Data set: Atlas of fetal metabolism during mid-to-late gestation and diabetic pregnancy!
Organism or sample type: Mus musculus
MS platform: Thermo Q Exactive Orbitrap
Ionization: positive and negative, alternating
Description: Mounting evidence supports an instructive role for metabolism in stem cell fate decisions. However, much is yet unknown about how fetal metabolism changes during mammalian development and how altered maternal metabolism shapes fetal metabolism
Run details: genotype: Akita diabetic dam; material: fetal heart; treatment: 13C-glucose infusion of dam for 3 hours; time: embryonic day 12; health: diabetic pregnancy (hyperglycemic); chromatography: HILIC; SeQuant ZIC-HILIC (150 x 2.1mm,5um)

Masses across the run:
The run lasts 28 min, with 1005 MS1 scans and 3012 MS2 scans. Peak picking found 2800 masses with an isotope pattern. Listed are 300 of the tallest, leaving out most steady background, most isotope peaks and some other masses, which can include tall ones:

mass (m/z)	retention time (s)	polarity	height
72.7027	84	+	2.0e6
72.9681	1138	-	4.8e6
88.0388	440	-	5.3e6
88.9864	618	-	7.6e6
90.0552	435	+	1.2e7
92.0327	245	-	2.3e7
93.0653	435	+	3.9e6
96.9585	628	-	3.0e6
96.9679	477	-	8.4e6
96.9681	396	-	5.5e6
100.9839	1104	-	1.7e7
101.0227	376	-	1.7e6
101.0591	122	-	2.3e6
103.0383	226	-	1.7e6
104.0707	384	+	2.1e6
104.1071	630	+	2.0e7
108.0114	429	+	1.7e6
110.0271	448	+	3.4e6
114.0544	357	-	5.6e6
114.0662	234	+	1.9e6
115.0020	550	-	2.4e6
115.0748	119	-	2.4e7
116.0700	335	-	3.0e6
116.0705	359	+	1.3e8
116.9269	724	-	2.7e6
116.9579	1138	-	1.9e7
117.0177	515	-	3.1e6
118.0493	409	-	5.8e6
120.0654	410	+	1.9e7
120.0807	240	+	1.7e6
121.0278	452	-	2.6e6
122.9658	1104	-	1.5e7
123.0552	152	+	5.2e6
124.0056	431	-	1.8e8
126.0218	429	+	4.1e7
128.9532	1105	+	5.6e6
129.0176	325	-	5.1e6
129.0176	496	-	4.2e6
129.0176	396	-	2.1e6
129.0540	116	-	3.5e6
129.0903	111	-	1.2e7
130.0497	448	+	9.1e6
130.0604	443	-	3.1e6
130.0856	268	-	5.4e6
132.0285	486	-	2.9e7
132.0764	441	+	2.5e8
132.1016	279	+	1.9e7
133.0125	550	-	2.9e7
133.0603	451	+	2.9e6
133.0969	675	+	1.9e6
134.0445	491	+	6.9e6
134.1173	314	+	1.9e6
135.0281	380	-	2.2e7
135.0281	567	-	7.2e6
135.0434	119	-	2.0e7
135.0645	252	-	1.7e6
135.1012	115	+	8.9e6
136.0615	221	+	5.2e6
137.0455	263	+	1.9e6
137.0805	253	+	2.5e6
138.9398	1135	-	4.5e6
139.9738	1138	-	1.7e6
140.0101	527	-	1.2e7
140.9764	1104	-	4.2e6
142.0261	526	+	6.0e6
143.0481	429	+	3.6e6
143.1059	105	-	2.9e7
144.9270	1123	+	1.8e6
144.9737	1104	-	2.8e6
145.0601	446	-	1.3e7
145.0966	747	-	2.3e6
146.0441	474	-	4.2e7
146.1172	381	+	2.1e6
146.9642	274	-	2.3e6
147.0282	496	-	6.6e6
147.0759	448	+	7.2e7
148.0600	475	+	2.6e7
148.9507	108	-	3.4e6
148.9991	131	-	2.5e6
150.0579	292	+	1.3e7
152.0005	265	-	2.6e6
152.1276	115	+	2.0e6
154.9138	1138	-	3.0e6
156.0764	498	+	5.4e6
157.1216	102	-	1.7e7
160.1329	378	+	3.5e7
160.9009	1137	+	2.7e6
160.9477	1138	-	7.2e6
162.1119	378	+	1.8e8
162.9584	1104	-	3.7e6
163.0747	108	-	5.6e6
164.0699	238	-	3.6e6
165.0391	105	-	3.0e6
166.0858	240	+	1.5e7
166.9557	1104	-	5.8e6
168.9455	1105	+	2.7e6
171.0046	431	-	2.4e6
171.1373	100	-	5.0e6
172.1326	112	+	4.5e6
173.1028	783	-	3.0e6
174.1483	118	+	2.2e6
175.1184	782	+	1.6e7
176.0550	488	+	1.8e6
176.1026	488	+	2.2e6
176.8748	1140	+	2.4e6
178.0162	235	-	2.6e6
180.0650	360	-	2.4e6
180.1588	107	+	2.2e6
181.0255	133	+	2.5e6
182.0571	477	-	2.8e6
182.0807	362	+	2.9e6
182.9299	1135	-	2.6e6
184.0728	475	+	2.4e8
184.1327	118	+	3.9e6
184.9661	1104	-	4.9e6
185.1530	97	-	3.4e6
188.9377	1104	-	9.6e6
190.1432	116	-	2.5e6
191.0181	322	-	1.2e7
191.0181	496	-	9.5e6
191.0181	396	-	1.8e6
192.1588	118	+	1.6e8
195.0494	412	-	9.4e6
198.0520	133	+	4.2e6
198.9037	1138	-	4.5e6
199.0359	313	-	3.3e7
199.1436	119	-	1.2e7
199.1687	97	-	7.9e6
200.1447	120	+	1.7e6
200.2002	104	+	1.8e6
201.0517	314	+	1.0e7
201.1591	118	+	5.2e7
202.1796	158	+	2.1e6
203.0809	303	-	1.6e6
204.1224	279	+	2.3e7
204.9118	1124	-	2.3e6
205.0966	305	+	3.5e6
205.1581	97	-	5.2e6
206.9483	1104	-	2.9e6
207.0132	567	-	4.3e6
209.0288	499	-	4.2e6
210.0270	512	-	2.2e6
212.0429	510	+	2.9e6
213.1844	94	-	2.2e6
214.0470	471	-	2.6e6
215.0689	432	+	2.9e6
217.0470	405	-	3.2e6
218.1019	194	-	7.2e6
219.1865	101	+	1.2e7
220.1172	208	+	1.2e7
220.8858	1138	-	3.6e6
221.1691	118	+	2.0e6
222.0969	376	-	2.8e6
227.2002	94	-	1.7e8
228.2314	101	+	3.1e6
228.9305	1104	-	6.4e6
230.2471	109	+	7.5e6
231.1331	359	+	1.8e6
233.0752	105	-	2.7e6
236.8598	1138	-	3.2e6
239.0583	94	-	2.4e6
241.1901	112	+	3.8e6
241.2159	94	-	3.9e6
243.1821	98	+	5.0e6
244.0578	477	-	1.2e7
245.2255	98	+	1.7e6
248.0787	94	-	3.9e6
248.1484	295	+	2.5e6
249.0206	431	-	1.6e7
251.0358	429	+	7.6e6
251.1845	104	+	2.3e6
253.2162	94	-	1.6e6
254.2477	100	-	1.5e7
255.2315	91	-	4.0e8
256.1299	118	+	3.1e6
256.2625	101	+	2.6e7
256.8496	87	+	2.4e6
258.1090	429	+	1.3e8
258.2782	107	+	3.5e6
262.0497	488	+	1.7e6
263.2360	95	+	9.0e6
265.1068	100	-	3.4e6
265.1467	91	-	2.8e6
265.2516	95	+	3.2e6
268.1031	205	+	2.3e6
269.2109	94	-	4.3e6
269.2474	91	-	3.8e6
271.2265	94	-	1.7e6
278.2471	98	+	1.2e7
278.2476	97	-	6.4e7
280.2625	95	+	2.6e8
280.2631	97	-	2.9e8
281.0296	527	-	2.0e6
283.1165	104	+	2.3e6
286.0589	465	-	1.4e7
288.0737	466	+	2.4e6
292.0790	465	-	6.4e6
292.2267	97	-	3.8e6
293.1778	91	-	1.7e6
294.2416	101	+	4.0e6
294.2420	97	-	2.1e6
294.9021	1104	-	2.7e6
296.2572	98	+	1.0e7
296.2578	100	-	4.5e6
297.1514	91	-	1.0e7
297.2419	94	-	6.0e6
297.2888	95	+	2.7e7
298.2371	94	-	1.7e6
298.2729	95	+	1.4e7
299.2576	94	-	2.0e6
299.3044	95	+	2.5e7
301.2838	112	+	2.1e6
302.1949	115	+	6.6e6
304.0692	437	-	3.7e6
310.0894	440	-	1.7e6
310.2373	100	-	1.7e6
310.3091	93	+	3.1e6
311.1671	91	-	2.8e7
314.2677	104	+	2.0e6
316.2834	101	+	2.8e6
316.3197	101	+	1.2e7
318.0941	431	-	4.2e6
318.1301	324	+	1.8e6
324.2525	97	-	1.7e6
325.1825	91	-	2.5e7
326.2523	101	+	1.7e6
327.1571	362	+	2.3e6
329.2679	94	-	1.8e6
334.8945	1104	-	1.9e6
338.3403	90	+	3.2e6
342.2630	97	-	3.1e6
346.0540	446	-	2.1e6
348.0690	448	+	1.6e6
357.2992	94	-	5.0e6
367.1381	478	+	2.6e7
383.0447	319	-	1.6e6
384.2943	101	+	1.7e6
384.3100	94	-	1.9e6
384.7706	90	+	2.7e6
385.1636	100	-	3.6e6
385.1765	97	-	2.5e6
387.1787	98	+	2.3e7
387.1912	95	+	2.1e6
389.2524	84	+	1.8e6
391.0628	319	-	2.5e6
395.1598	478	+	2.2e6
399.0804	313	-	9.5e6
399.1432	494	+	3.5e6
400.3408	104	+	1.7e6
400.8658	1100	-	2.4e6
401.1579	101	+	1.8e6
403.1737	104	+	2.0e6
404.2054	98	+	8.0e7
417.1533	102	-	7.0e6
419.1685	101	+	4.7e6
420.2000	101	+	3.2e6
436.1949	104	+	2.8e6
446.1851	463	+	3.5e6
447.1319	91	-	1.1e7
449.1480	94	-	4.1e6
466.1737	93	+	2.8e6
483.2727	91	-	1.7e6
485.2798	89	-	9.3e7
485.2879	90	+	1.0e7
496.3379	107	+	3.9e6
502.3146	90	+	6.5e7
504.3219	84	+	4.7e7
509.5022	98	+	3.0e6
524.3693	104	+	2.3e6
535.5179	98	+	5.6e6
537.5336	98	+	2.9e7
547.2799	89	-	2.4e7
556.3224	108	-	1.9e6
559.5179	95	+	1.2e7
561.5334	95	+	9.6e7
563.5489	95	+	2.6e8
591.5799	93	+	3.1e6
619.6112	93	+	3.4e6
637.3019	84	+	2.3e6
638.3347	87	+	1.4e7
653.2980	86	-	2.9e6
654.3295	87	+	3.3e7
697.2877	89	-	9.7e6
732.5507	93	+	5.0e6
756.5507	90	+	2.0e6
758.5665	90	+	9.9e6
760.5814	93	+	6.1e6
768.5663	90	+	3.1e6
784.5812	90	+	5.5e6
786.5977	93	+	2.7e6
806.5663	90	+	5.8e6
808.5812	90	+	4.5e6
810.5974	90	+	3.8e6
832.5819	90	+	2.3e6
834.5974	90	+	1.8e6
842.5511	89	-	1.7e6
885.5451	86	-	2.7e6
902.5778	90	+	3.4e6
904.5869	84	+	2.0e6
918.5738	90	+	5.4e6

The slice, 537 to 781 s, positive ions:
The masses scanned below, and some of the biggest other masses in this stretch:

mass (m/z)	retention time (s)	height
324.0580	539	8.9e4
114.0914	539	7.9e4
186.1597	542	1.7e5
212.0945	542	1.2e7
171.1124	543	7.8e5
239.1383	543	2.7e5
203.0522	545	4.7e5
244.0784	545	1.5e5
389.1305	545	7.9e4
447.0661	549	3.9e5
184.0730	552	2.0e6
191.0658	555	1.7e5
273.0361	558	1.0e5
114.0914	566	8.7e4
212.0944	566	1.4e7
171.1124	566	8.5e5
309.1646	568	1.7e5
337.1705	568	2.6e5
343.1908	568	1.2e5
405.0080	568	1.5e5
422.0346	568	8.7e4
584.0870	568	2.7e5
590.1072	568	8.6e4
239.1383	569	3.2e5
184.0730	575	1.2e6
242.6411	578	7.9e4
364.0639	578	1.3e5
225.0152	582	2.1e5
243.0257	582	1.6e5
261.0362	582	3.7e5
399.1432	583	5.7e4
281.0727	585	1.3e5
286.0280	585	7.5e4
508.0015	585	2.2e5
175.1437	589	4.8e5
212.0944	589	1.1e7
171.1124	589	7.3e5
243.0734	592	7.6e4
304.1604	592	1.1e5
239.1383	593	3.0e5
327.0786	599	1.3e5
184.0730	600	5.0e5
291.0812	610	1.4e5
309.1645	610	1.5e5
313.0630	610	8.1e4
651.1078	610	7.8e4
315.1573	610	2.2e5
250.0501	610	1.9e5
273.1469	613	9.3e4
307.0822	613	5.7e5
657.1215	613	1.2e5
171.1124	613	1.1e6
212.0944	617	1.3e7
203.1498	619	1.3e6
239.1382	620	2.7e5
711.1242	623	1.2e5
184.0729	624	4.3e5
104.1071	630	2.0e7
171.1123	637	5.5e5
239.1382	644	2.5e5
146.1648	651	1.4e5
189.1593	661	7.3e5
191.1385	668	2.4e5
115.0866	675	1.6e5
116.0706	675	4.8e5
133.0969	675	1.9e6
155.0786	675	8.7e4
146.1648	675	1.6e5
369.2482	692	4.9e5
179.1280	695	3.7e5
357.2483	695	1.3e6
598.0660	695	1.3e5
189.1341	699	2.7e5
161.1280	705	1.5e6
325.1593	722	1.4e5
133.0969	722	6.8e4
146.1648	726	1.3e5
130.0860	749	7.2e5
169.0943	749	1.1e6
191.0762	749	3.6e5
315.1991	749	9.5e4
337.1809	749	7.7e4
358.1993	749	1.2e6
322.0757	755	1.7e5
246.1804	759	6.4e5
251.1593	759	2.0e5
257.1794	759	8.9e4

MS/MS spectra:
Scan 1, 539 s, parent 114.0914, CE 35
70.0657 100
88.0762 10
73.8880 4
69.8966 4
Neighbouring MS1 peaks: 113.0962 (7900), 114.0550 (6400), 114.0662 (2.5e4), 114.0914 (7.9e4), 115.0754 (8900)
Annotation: The ion is C6H12NO+. Estimated probability 0.92.
Assigned peaks: 88.0762 C4H10NO+ (C2H2 lost) | 70.0657 C4H8N+ (C2H4O lost)
Chance of each structure for C6H11NO [M+H]+: 2,4,5-trimethyl-2,5-dihydro-1,3-oxazole, CC1=NC(C)OC1C, p=14% | other, p=86%

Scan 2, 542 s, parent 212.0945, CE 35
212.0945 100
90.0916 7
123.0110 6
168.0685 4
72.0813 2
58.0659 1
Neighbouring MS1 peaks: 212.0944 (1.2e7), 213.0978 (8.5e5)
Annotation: The ion is C7H18NO4S+. Estimated probability 1.00.
Assigned peaks: 212.0945 precursor | 168.0685 C5H14NO3S+ (C2H4O lost) | 123.0110 C3H7O3S+ (C4H11NO lost) | 90.0916 C4H12NO+ | 72.0813 C4H10N+ | 58.0659 C3H8N+

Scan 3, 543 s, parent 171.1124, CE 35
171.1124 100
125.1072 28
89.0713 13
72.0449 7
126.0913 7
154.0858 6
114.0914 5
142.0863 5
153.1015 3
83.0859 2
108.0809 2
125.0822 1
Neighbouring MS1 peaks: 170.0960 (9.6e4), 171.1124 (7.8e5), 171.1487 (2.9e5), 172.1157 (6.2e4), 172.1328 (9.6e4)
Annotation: The ion is C8H15N2O2+. Estimated probability 0.99.
Assigned peaks: 171.1124 precursor | 154.0858 C8H12NO2+ (NH3 lost) | 153.1015 C8H13N2O+ (H2O lost) | 142.0863 C7H12NO2+ (CH3N lost) | 126.0913 C7H12NO+ (CH3NO lost) | 125.1072 C7H13N2+ (CH2O2 lost) | 114.0914 C6H12NO+ (C2H3NO lost) | 108.0809 C7H10N+ (CH5NO2 lost) | 89.0713 C3H9N2O+ (C5H6O lost) | 83.0859 C6H11+ (C2H4N2O2 lost) | 72.0449 C3H6NO+ (C5H9NO lost)
Chance of each structure for C8H14N2O2 [M+H]+: 1,5-diazecane-2,6-dione, O=C1CCCCNC(=O)CCN1, p=10% | other, p=90%

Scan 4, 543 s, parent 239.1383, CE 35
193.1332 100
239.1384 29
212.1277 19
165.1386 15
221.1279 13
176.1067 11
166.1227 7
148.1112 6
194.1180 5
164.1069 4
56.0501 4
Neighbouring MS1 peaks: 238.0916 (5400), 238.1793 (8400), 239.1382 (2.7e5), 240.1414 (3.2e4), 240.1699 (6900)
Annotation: The ion is C12H19N2O3+. Estimated probability 0.98.
Assigned peaks: 239.1384 precursor | 221.1279 C12H17N2O2+ (H2O lost) | 212.1277 C11H18NO3+ (HCN lost) | 194.1180 C11H16NO2+ (CH3NO lost) | 193.1332 C11H17N2O+ (CH2O2 lost) | 176.1067 C11H14NO+ (CH5NO2 lost) | 166.1227 C10H16NO+ (C2H3NO2 lost) | 165.1386 C10H17N2+ (C2H2O3 lost)
Chance of each structure for C12H18N2O3 [M+H]+: O=C(O)C1C2CNCC(C2)C2CCCC(=O)N21, p=4% | 2-amino-6-(2-formyl-5-methylpyrrol-1-yl)hexanoic acid, Cc1ccc(C=O)n1CCCCC(N)C(=O)O (in silico), p=4% | O=C(O)C1CC2(CN1)CC1(CCCC1)NC2=O, p=3% | other, p=89%

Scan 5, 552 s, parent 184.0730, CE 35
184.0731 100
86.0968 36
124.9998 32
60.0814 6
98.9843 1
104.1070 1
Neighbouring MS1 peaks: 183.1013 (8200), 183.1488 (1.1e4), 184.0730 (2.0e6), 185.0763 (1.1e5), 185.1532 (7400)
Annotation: The ion is C5H15NO4P+. Estimated probability 1.00.
Assigned peaks: 184.0731 precursor | 124.9998 C2H6O4P+ (C3H9N lost) | 86.0968 C5H12N+ (H3PO4 lost) | 60.0814 C3H10N+

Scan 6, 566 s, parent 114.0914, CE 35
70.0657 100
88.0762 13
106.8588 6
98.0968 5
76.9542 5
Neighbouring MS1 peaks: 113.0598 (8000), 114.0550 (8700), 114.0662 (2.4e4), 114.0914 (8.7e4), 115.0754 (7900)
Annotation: The ion is C6H12NO+. Estimated probability 0.92.
Assigned peaks: 88.0762 C4H10NO+ (C2H2 lost) | 70.0657 C4H8N+ (C2H4O lost)
Chance of each structure for C6H11NO [M+H]+: 2,4,5-trimethyl-2,5-dihydro-1,3-oxazole, CC1=NC(C)OC1C, p=14% | other, p=86%

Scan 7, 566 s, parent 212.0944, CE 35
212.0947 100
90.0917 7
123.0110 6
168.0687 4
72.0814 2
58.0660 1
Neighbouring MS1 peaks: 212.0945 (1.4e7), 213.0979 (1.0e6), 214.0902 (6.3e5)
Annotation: The ion is C7H18NO4S+. Estimated probability 1.00. Likely class: Organic sulfonic acids and derivatives.
Assigned peaks: 212.0947 precursor | 168.0687 C5H14NO3S+ (C2H4O lost) | 123.0110 C3H7O3S+ (C4H11NO lost) | 90.0917 C4H12NO+ | 72.0814 C4H10N+ | 58.0660 C3H8N+

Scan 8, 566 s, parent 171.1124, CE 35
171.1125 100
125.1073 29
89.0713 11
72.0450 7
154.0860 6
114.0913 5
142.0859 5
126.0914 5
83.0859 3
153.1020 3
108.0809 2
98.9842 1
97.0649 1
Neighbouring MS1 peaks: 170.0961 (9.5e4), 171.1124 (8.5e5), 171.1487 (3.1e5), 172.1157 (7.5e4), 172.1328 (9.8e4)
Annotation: The ion is C8H15N2O2+. Estimated probability 0.99.
Assigned peaks: 171.1125 precursor | 154.0860 C8H12NO2+ (NH3 lost) | 153.1020 C8H13N2O+ (H2O lost) | 142.0859 C7H12NO2+ (CH3N lost) | 126.0914 C7H12NO+ (CH3NO lost) | 125.1073 C7H13N2+ (CH2O2 lost) | 114.0913 C6H12NO+ (C2H3NO lost) | 108.0809 C7H10N+ (CH5NO2 lost) | 89.0713 C3H9N2O+ (C5H6O lost) | 83.0859 C6H11+ (C2H4N2O2 lost) | 72.0450 C3H6NO+ (C5H9NO lost)
Chance of each structure for C8H14N2O2 [M+H]+: 1,5-diazecane-2,6-dione, O=C1CCCCNC(=O)CCN1, p=10% | other, p=90%

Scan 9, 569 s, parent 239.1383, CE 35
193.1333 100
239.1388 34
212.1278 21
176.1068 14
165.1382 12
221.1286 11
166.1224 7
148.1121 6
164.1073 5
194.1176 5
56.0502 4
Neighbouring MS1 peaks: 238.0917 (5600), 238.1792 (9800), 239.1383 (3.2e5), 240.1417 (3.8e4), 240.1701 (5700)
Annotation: The ion is C12H19N2O3+. Estimated probability 0.98. Likely class: Carboxylic acids and derivatives.
Assigned peaks: 239.1388 precursor | 221.1286 C12H17N2O2+ (H2O lost) | 212.1278 C11H18NO3+ (HCN lost) | 194.1176 C11H16NO2+ (CH3NO lost) | 193.1333 C11H17N2O+ (CH2O2 lost) | 176.1068 C11H14NO+ (CH5NO2 lost) | 166.1224 C10H16NO+ (C2H3NO2 lost) | 165.1382 C10H17N2+ (C2H2O3 lost) | 164.1073 C10H14NO+ (C2H5NO2 lost) | 148.1121 C10H14N+ (C2H5NO3 lost) | 56.0502 C3H6N+
Chance of each structure for C12H18N2O3 [M+H]+: O=C(O)C1C2CNCC(C2)C2CCCC(=O)N21, p=4% | 2-amino-6-(2-formyl-5-methylpyrrol-1-yl)hexanoic acid, Cc1ccc(C=O)n1CCCCC(N)C(=O)O (in silico), p=4% | O=C(O)C1CC2(CN1)CC1(CCCC1)NC2=O, p=3% | other, p=89%

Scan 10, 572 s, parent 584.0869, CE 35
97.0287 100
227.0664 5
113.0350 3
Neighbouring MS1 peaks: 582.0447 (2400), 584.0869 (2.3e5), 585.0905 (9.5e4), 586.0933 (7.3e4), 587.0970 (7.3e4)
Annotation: C15H24N2O17P2, seen as [M+NH4]+. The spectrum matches Uridine diphosphate glucose, O=c1ccn(C2OC(COP(=O)(O)OP(=O)(O)OC3OC(CO)C(O)C(O)C3O)C(O)C2O)c(=O)[nH]1 (MSI level 2). Isomers are not excluded. (Pyrimidine nucleotides).
Assigned peaks: 227.0664 C9H11N2O5+ | 113.0350 C4H5N2O2+ | 97.0287 C5H5O2+

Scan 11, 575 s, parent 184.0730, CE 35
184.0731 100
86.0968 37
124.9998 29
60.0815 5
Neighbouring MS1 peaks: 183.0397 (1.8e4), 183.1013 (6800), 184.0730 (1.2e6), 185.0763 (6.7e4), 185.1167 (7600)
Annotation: The ion is C5H15NO4P+. Estimated probability 1.00.
Assigned peaks: 184.0731 precursor | 124.9998 C2H6O4P+ (C3H9N lost) | 86.0968 C5H12N+ (H3PO4 lost) | 60.0815 C3H10N+

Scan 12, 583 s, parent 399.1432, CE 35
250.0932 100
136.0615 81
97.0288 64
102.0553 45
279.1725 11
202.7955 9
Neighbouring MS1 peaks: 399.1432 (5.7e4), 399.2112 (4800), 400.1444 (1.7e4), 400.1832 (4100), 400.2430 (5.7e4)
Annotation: The ion is C15H23N6O5S+. Estimated probability 1.00. Likely class: 5'-deoxyribonucleosides.
Assigned peaks: 250.0932 C10H12N5O3+ | 102.0553 C4H8NO2+ | 97.0288 C5H5O2+

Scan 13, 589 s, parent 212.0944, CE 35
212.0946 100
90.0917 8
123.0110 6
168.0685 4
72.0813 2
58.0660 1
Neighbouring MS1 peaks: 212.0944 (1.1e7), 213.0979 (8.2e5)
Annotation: The ion is C7H18NO4S+. Estimated probability 1.00.
Assigned peaks: 212.0946 precursor | 168.0685 C5H14NO3S+ (C2H4O lost) | 123.0110 C3H7O3S+ (C4H11NO lost) | 90.0917 C4H12NO+ | 72.0813 C4H10N+ | 58.0660 C3H8N+

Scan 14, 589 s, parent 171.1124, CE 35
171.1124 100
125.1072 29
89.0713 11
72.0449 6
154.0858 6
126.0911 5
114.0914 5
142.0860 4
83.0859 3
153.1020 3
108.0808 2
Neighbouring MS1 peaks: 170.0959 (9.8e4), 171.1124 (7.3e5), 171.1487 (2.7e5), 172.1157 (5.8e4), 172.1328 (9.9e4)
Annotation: The ion is C8H15N2O2+. Estimated probability 0.99.
Assigned peaks: 171.1124 precursor | 154.0858 C8H12NO2+ (NH3 lost) | 153.1020 C8H13N2O+ (H2O lost) | 142.0860 C7H12NO2+ (CH3N lost) | 126.0911 C7H12NO+ (CH3NO lost) | 125.1072 C7H13N2+ (CH2O2 lost) | 114.0914 C6H12NO+ (C2H3NO lost) | 108.0808 C7H10N+ (CH5NO2 lost) | 89.0713 C3H9N2O+ (C5H6O lost) | 83.0859 C6H11+ (C2H4N2O2 lost) | 72.0449 C3H6NO+ (C5H9NO lost)
Chance of each structure for C8H14N2O2 [M+H]+: 1,5-diazecane-2,6-dione, O=C1CCCCNC(=O)CCN1, p=10% | other, p=90%

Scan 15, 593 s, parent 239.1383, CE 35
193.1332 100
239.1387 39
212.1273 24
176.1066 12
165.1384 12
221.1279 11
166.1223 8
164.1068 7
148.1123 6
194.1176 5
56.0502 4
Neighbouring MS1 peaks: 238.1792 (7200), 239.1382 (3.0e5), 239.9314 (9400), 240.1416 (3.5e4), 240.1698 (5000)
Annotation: The ion is C12H19N2O3+. Estimated probability 0.98. Likely class: Carboxylic acids and derivatives.
Assigned peaks: 239.1387 precursor | 221.1279 C12H17N2O2+ (H2O lost) | 212.1273 C11H18NO3+ (HCN lost) | 194.1176 C11H16NO2+ (CH3NO lost) | 193.1332 C11H17N2O+ (CH2O2 lost) | 176.1066 C11H14NO+ (CH5NO2 lost) | 166.1223 C10H16NO+ (C2H3NO2 lost) | 165.1384 C10H17N2+ (C2H2O3 lost) | 164.1068 C10H14NO+ (C2H5NO2 lost) | 148.1123 C10H14N+ (C2H5NO3 lost) | 56.0502 C3H6N+
Chance of each structure for C12H18N2O3 [M+H]+: O=C(O)C1C2CNCC(C2)C2CCCC(=O)N21, p=4% | 2-amino-6-(2-formyl-5-methylpyrrol-1-yl)hexanoic acid, Cc1ccc(C=O)n1CCCCC(N)C(=O)O (in silico), p=4% | O=C(O)C1CC2(CN1)CC1(CCCC1)NC2=O, p=3% | other, p=89%

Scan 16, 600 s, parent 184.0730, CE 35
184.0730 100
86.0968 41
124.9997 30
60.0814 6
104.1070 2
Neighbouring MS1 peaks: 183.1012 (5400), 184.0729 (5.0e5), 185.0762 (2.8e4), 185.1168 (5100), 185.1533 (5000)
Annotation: The ion is C5H15NO4P+. Estimated probability 1.00.
Assigned peaks: 184.0730 precursor | 124.9997 C2H6O4P+ (C3H9N lost) | 104.1070 C5H14NO+ (HPO3 lost) | 86.0968 C5H12N+ (H3PO4 lost) | 60.0814 C3H10N+

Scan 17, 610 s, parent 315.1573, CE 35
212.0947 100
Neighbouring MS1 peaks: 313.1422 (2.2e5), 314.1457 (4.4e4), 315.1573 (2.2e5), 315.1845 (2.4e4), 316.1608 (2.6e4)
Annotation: Formula C11H26N2O6S ([M+H]+), rings plus double bonds: 0. No structure assigned.
Assigned peaks: 212.0947 C7H18NO4S+

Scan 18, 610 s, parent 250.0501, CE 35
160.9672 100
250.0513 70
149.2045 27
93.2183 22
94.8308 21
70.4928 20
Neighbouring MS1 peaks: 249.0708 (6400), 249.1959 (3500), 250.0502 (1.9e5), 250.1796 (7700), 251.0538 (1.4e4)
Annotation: The ion is C7H17KNO4S+. Another ion of the same compound would help confirm this. Estimated probability 0.97.
Assigned peaks: 250.0513 precursor | 160.9672 C3H6KO3S+ (C4H11NO lost)

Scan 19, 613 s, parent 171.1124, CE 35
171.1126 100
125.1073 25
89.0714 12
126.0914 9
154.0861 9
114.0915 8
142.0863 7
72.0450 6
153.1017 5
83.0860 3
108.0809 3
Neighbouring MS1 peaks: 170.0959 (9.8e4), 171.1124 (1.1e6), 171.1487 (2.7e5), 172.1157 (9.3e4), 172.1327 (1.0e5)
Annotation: The ion is C8H15N2O2+. Estimated probability 0.99.
Assigned peaks: 171.1126 precursor | 154.0861 C8H12NO2+ (NH3 lost) | 153.1017 C8H13N2O+ (H2O lost) | 142.0863 C7H12NO2+ (CH3N lost) | 126.0914 C7H12NO+ (CH3NO lost) | 125.1073 C7H13N2+ (CH2O2 lost) | 114.0915 C6H12NO+ (C2H3NO lost) | 108.0809 C7H10N+ (CH5NO2 lost) | 89.0714 C3H9N2O+ (C5H6O lost) | 83.0860 C6H11+ (C2H4N2O2 lost) | 72.0450 C3H6NO+ (C5H9NO lost)
Chance of each structure for C8H14N2O2 [M+H]+: 1,5-diazecane-2,6-dione, O=C1CCCCNC(=O)CCN1, p=10% | other, p=90%

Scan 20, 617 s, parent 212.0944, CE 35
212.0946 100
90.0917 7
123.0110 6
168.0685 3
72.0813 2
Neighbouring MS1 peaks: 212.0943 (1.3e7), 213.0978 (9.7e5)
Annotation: The ion is C7H18NO4S+. Estimated probability 1.00. Likely class: Organic sulfonic acids and derivatives.
Assigned peaks: 212.0946 precursor | 168.0685 C5H14NO3S+ (C2H4O lost) | 123.0110 C3H7O3S+ (C4H11NO lost) | 90.0917 C4H12NO+ | 72.0813 C4H10N+

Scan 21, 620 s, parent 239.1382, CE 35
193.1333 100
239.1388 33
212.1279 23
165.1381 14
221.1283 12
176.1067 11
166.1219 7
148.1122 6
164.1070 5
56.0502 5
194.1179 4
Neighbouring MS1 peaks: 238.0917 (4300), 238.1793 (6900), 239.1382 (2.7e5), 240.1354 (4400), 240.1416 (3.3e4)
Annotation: The ion is C12H19N2O3+. Estimated probability 0.98. Likely class: Carboxylic acids and derivatives.
Assigned peaks: 239.1388 precursor | 221.1283 C12H17N2O2+ (H2O lost) | 212.1279 C11H18NO3+ (HCN lost) | 193.1333 C11H17N2O+ (CH2O2 lost) | 176.1067 C11H14NO+ (CH5NO2 lost) | 166.1219 C10H16NO+ (C2H3NO2 lost) | 165.1381 C10H17N2+ (C2H2O3 lost) | 164.1070 C10H14NO+ (C2H5NO2 lost) | 148.1122 C10H14N+ (C2H5NO3 lost) | 56.0502 C3H6N+
Chance of each structure for C12H18N2O3 [M+H]+: O=C(O)C1C2CNCC(C2)C2CCCC(=O)N21, p=4% | 2-amino-6-(2-formyl-5-methylpyrrol-1-yl)hexanoic acid, Cc1ccc(C=O)n1CCCCC(N)C(=O)O (in silico), p=4% | O=C(O)C1CC2(CN1)CC1(CCCC1)NC2=O, p=3% | other, p=89%

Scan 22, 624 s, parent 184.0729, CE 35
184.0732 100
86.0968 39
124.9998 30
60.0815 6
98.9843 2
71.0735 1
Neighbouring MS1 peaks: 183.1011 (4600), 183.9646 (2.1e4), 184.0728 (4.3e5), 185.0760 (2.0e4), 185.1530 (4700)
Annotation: The ion is C5H15NO4P+. Estimated probability 1.00.
Assigned peaks: 184.0732 precursor | 124.9998 C2H6O4P+ (C3H9N lost) | 98.9843 H4O4P+ (C5H11N lost) | 86.0968 C5H12N+ (H3PO4 lost) | 60.0815 C3H10N+

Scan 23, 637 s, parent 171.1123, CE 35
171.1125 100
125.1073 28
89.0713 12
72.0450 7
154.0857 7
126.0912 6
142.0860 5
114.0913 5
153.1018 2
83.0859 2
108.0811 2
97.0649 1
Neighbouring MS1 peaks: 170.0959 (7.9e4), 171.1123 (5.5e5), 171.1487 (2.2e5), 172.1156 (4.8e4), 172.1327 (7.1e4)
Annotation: The ion is C8H15N2O2+. Estimated probability 0.99.
Assigned peaks: 171.1125 precursor | 154.0857 C8H12NO2+ (NH3 lost) | 153.1018 C8H13N2O+ (H2O lost) | 142.0860 C7H12NO2+ (CH3N lost) | 126.0912 C7H12NO+ (CH3NO lost) | 125.1073 C7H13N2+ (CH2O2 lost) | 114.0913 C6H12NO+ (C2H3NO lost) | 108.0811 C7H10N+ (CH5NO2 lost) | 89.0713 C3H9N2O+ (C5H6O lost) | 83.0859 C6H11+ (C2H4N2O2 lost) | 72.0450 C3H6NO+ (C5H9NO lost)
Chance of each structure for C8H14N2O2 [M+H]+: 1,5-diazecane-2,6-dione, O=C1CCCCNC(=O)CCN1, p=10% | other, p=90%

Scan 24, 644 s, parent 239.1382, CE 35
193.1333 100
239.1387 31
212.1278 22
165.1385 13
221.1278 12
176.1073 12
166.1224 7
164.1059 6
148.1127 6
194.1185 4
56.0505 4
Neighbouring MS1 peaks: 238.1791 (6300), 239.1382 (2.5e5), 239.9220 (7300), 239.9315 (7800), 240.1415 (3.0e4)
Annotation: The ion is C12H19N2O3+. Estimated probability 0.98. Likely class: Carboxylic acids and derivatives.
Assigned peaks: 239.1387 precursor | 221.1278 C12H17N2O2+ (H2O lost) | 212.1278 C11H18NO3+ (HCN lost) | 193.1333 C11H17N2O+ (CH2O2 lost) | 176.1073 C11H14NO+ (CH5NO2 lost) | 166.1224 C10H16NO+ (C2H3NO2 lost) | 165.1385 C10H17N2+ (C2H2O3 lost) | 148.1127 C10H14N+ (C2H5NO3 lost)
Chance of each structure for C12H18N2O3 [M+H]+: O=C(O)C1C2CNCC(C2)C2CCCC(=O)N21, p=4% | 2-amino-6-(2-formyl-5-methylpyrrol-1-yl)hexanoic acid, Cc1ccc(C=O)n1CCCCC(N)C(=O)O (in silico), p=4% | O=C(O)C1CC2(CN1)CC1(CCCC1)NC2=O, p=3% | other, p=89%

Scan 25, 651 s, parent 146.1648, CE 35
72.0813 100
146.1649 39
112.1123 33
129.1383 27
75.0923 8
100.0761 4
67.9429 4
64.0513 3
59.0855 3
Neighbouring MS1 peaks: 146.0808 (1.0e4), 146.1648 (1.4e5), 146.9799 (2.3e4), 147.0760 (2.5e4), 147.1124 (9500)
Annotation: [M+H]+ of C7H19N3: spermidine, NCCCCNCCCN, or an isomer much like it. Estimated probability 0.90. Likely class: Organonitrogen compounds.
Assigned peaks: 146.1649 precursor | 129.1383 C7H17N2+ (NH3 lost) | 75.0923 C3H11N2+ (C4H9N lost) | 72.0813 C4H10N+ (C3H10N2 lost)
Chance of each structure for C7H19N3 [M+H]+: spermidine, NCCCCNCCCN, p=45% | other, p=55%

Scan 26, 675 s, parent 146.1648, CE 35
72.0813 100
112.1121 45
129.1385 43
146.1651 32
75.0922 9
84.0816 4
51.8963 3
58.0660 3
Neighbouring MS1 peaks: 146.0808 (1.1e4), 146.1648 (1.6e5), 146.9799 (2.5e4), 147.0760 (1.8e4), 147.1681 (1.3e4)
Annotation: Putatively spermidine (C7H19N3, [M+H]+): C(CCN)CNCCCN. Compound class: Organic nitrogen compounds > Organonitrogen compounds.
Assigned peaks: 146.1651 precursor | 129.1385 C7H17N2+ (NH3 lost) | 75.0922 C3H11N2+ (C4H9N lost) | 72.0813 C4H10N+ from *CCCCN | 58.0660 C3H8N+ (C4H12N2 lost)

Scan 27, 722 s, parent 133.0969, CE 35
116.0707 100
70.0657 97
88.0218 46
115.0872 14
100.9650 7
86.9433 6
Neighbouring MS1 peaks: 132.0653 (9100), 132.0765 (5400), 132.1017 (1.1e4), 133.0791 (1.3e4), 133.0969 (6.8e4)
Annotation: Ion C5H13N2O2+, likely [M+H]+ of C5H12N2O2; structure open. Estimated probability 0.95. Likely class: Carboxylic acids and derivatives.
Assigned peaks: 116.0707 C5H10NO2+ (NH3 lost) | 115.0872 C5H11N2O+ (H2O lost) | 70.0657 C4H8N+ (CH5NO2 lost)
Chance of each structure for C5H12N2O2 [M+H]+: Ornithine, NCCCC(N)C(=O)O, p=26% | other, p=74%

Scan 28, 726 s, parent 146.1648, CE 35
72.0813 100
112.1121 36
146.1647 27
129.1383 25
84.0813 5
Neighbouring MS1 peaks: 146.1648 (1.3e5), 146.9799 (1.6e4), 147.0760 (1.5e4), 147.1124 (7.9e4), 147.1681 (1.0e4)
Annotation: Likely spermidine, NCCCCNCCCN or a close isomer (C7H19N3, [M+H]+). Estimated probability 0.84. Likely class: Organonitrogen compounds.
Assigned peaks: 146.1647 precursor | 129.1383 C7H17N2+ (NH3 lost) | 72.0813 C4H10N+ (C3H10N2 lost)
Chance of each structure for C7H19N3 [M+H]+: spermidine, NCCCCNCCCN, p=48% | other, p=52%

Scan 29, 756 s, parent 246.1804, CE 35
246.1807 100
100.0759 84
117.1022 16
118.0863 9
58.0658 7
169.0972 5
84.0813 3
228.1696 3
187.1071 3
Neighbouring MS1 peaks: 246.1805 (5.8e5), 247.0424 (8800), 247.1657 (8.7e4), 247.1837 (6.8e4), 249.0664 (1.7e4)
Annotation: Ion C11H24N3O3+, likely [M]+ of C11H24N3O3; structure open. Estimated probability 0.71. Likely class: Carboxylic acids and derivatives.
Assigned peaks: 246.1807 precursor | 169.0972 C8H13N2O2+ | 118.0863 C5H12NO2+ | 117.1022 C5H13N2O+ | 100.0759 C5H10NO+ | 58.0658 C3H8N+
Chance of each structure for C11H24N3O3 [M]+: C[N+](C)(C)CC(=O)NCCCCC(N)C(=O)O, p=22% | C[N+](C)(C)CC(=O)NC(CCCCN)C(=O)O (in silico), p=12% | other, p=66%

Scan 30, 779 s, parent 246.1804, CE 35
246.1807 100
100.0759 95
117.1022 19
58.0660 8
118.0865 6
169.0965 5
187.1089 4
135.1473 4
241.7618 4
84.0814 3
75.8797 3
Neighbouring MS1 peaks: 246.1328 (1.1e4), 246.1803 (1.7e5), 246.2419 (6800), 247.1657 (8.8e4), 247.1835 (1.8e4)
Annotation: The ion is C11H24N3O3+. Estimated probability 1.00. Likely class: Carboxylic acids and derivatives.
Assigned peaks: 246.1807 precursor | 187.1089 C8H15N2O3+ (C3H9N lost) | 169.0965 C8H13N2O2+ | 118.0865 C5H12NO2+ | 117.1022 C5H13N2O+ | 100.0759 C5H10NO+ | 58.0660 C3H8N+
Chance of each structure for C11H24N3O3 [M]+: C[N+](C)(C)CC(=O)NCCCCC(N)C(=O)O, p=22% | C[N+](C)(C)CC(=O)NC(CCCCN)C(=O)O (in silico), p=12% | other, p=66%

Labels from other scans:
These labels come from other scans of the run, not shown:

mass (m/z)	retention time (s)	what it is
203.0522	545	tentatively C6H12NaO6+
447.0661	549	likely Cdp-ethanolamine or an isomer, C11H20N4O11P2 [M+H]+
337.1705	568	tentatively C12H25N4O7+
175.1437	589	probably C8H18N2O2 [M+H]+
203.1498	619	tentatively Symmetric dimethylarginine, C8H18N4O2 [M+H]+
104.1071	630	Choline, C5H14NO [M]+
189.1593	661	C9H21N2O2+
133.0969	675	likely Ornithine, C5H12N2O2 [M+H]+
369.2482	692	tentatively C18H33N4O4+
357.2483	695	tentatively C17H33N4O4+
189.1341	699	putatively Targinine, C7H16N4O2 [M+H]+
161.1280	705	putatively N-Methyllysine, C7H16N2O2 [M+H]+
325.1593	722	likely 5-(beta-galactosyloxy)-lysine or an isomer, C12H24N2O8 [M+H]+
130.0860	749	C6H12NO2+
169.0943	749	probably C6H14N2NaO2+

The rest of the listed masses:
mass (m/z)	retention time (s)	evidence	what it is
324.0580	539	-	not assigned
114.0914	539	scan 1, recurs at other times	C6H12NO+ (perhaps background, or a peak's tail)
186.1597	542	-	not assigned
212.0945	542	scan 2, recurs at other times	C7H18NO4S+ (perhaps background, or a peak's tail)
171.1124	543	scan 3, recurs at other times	C8H15N2O2+ (perhaps background, or a peak's tail)
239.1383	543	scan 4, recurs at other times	C12H19N2O3+ (perhaps background, or a peak's tail)
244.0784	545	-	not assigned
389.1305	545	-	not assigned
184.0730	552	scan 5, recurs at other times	C5H15NO4P+ (perhaps background, or a peak's tail)
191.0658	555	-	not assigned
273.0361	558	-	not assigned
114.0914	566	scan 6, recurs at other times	C6H12NO+ (perhaps background, or a peak's tail)
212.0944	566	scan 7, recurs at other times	C7H18NO4S+ (perhaps background, or a peak's tail)
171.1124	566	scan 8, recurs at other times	C8H15N2O2+ (perhaps background, or a peak's tail)
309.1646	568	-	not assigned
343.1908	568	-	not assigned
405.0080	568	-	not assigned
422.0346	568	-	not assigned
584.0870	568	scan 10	putatively Uridine diphosphate glucose or an isomer, C15H24N2O17P2 [M+NH4]+
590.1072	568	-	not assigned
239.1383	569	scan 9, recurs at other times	C12H19N2O3+ (perhaps background, or a peak's tail)
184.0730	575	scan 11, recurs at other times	C5H15NO4P+ (perhaps background, or a peak's tail)
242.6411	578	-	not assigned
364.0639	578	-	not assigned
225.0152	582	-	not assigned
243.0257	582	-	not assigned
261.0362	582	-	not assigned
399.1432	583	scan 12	C15H23N6O5S+
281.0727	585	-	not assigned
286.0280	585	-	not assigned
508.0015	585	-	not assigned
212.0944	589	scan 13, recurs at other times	C7H18NO4S+ (perhaps background, or a peak's tail)
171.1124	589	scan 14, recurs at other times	C8H15N2O2+ (perhaps background, or a peak's tail)
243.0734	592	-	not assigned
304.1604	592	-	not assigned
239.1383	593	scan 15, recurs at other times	C12H19N2O3+ (perhaps background, or a peak's tail)
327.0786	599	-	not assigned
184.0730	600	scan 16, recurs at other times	C5H15NO4P+ (perhaps background, or a peak's tail)
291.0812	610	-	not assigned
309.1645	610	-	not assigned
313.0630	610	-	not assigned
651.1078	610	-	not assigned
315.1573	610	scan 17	probably C11H26N2O6S [M+H]+
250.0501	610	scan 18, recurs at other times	probably C7H17KNO4S+ (perhaps background, or a peak's tail)
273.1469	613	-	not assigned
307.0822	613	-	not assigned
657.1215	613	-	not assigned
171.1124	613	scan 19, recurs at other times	C8H15N2O2+ (perhaps background, or a peak's tail)
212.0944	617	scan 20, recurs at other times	C7H18NO4S+ (perhaps background, or a peak's tail)
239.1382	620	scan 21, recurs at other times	C12H19N2O3+ (perhaps background, or a peak's tail)
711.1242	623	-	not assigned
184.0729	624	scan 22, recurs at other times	C5H15NO4P+ (perhaps background, or a peak's tail)
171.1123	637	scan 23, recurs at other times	C8H15N2O2+ (perhaps background, or a peak's tail)
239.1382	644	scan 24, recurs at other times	C12H19N2O3+ (perhaps background, or a peak's tail)
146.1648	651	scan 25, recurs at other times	spermidine or an isomer, C7H19N3 [M+H]+ (perhaps background, or a peak's tail)
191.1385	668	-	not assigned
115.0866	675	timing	probably [M+H-H2O]+ of the molecule that gives 133.0969 (likely Ornithine)
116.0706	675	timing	probably [M+H-NH3]+ of the molecule that gives 133.0969 (likely Ornithine)
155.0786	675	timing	probably [M+Na]+ of the molecule that gives 133.0969 (likely Ornithine)
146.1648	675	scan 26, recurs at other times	putatively spermidine, C7H19N3 [M+H]+ (perhaps background, or a peak's tail)
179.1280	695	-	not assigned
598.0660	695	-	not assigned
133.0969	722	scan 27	probably C5H12N2O2 [M+H]+
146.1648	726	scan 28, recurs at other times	likely spermidine or an isomer, C7H19N3 [M+H]+ (perhaps background, or a peak's tail)
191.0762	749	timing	probably [M+2Na-H]+ of the molecule that gives 169.0943 (C6H14N2O2)
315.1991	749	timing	probably [2M+Na]+ of the molecule that gives 169.0943 (C6H14N2O2)
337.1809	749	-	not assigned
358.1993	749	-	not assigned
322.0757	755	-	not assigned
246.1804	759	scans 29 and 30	probably C11H24N3O3 [M]+
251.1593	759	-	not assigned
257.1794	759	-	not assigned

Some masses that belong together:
- At 675 s, 4 masses probably come from one molecule, likely Ornithine (C5H12N2O2): 133.0969 [M+H]+, 155.0786 [M+Na]+, 115.0866 [M+H-H2O]+ and 116.0706 [M+H-NH3]+.
- At 749 s, 3 masses probably come from one molecule, C6H14N2O2: 169.0943 [M+Na]+, 191.0762 [M+2Na-H]+ and 315.1991 [2M+Na]+.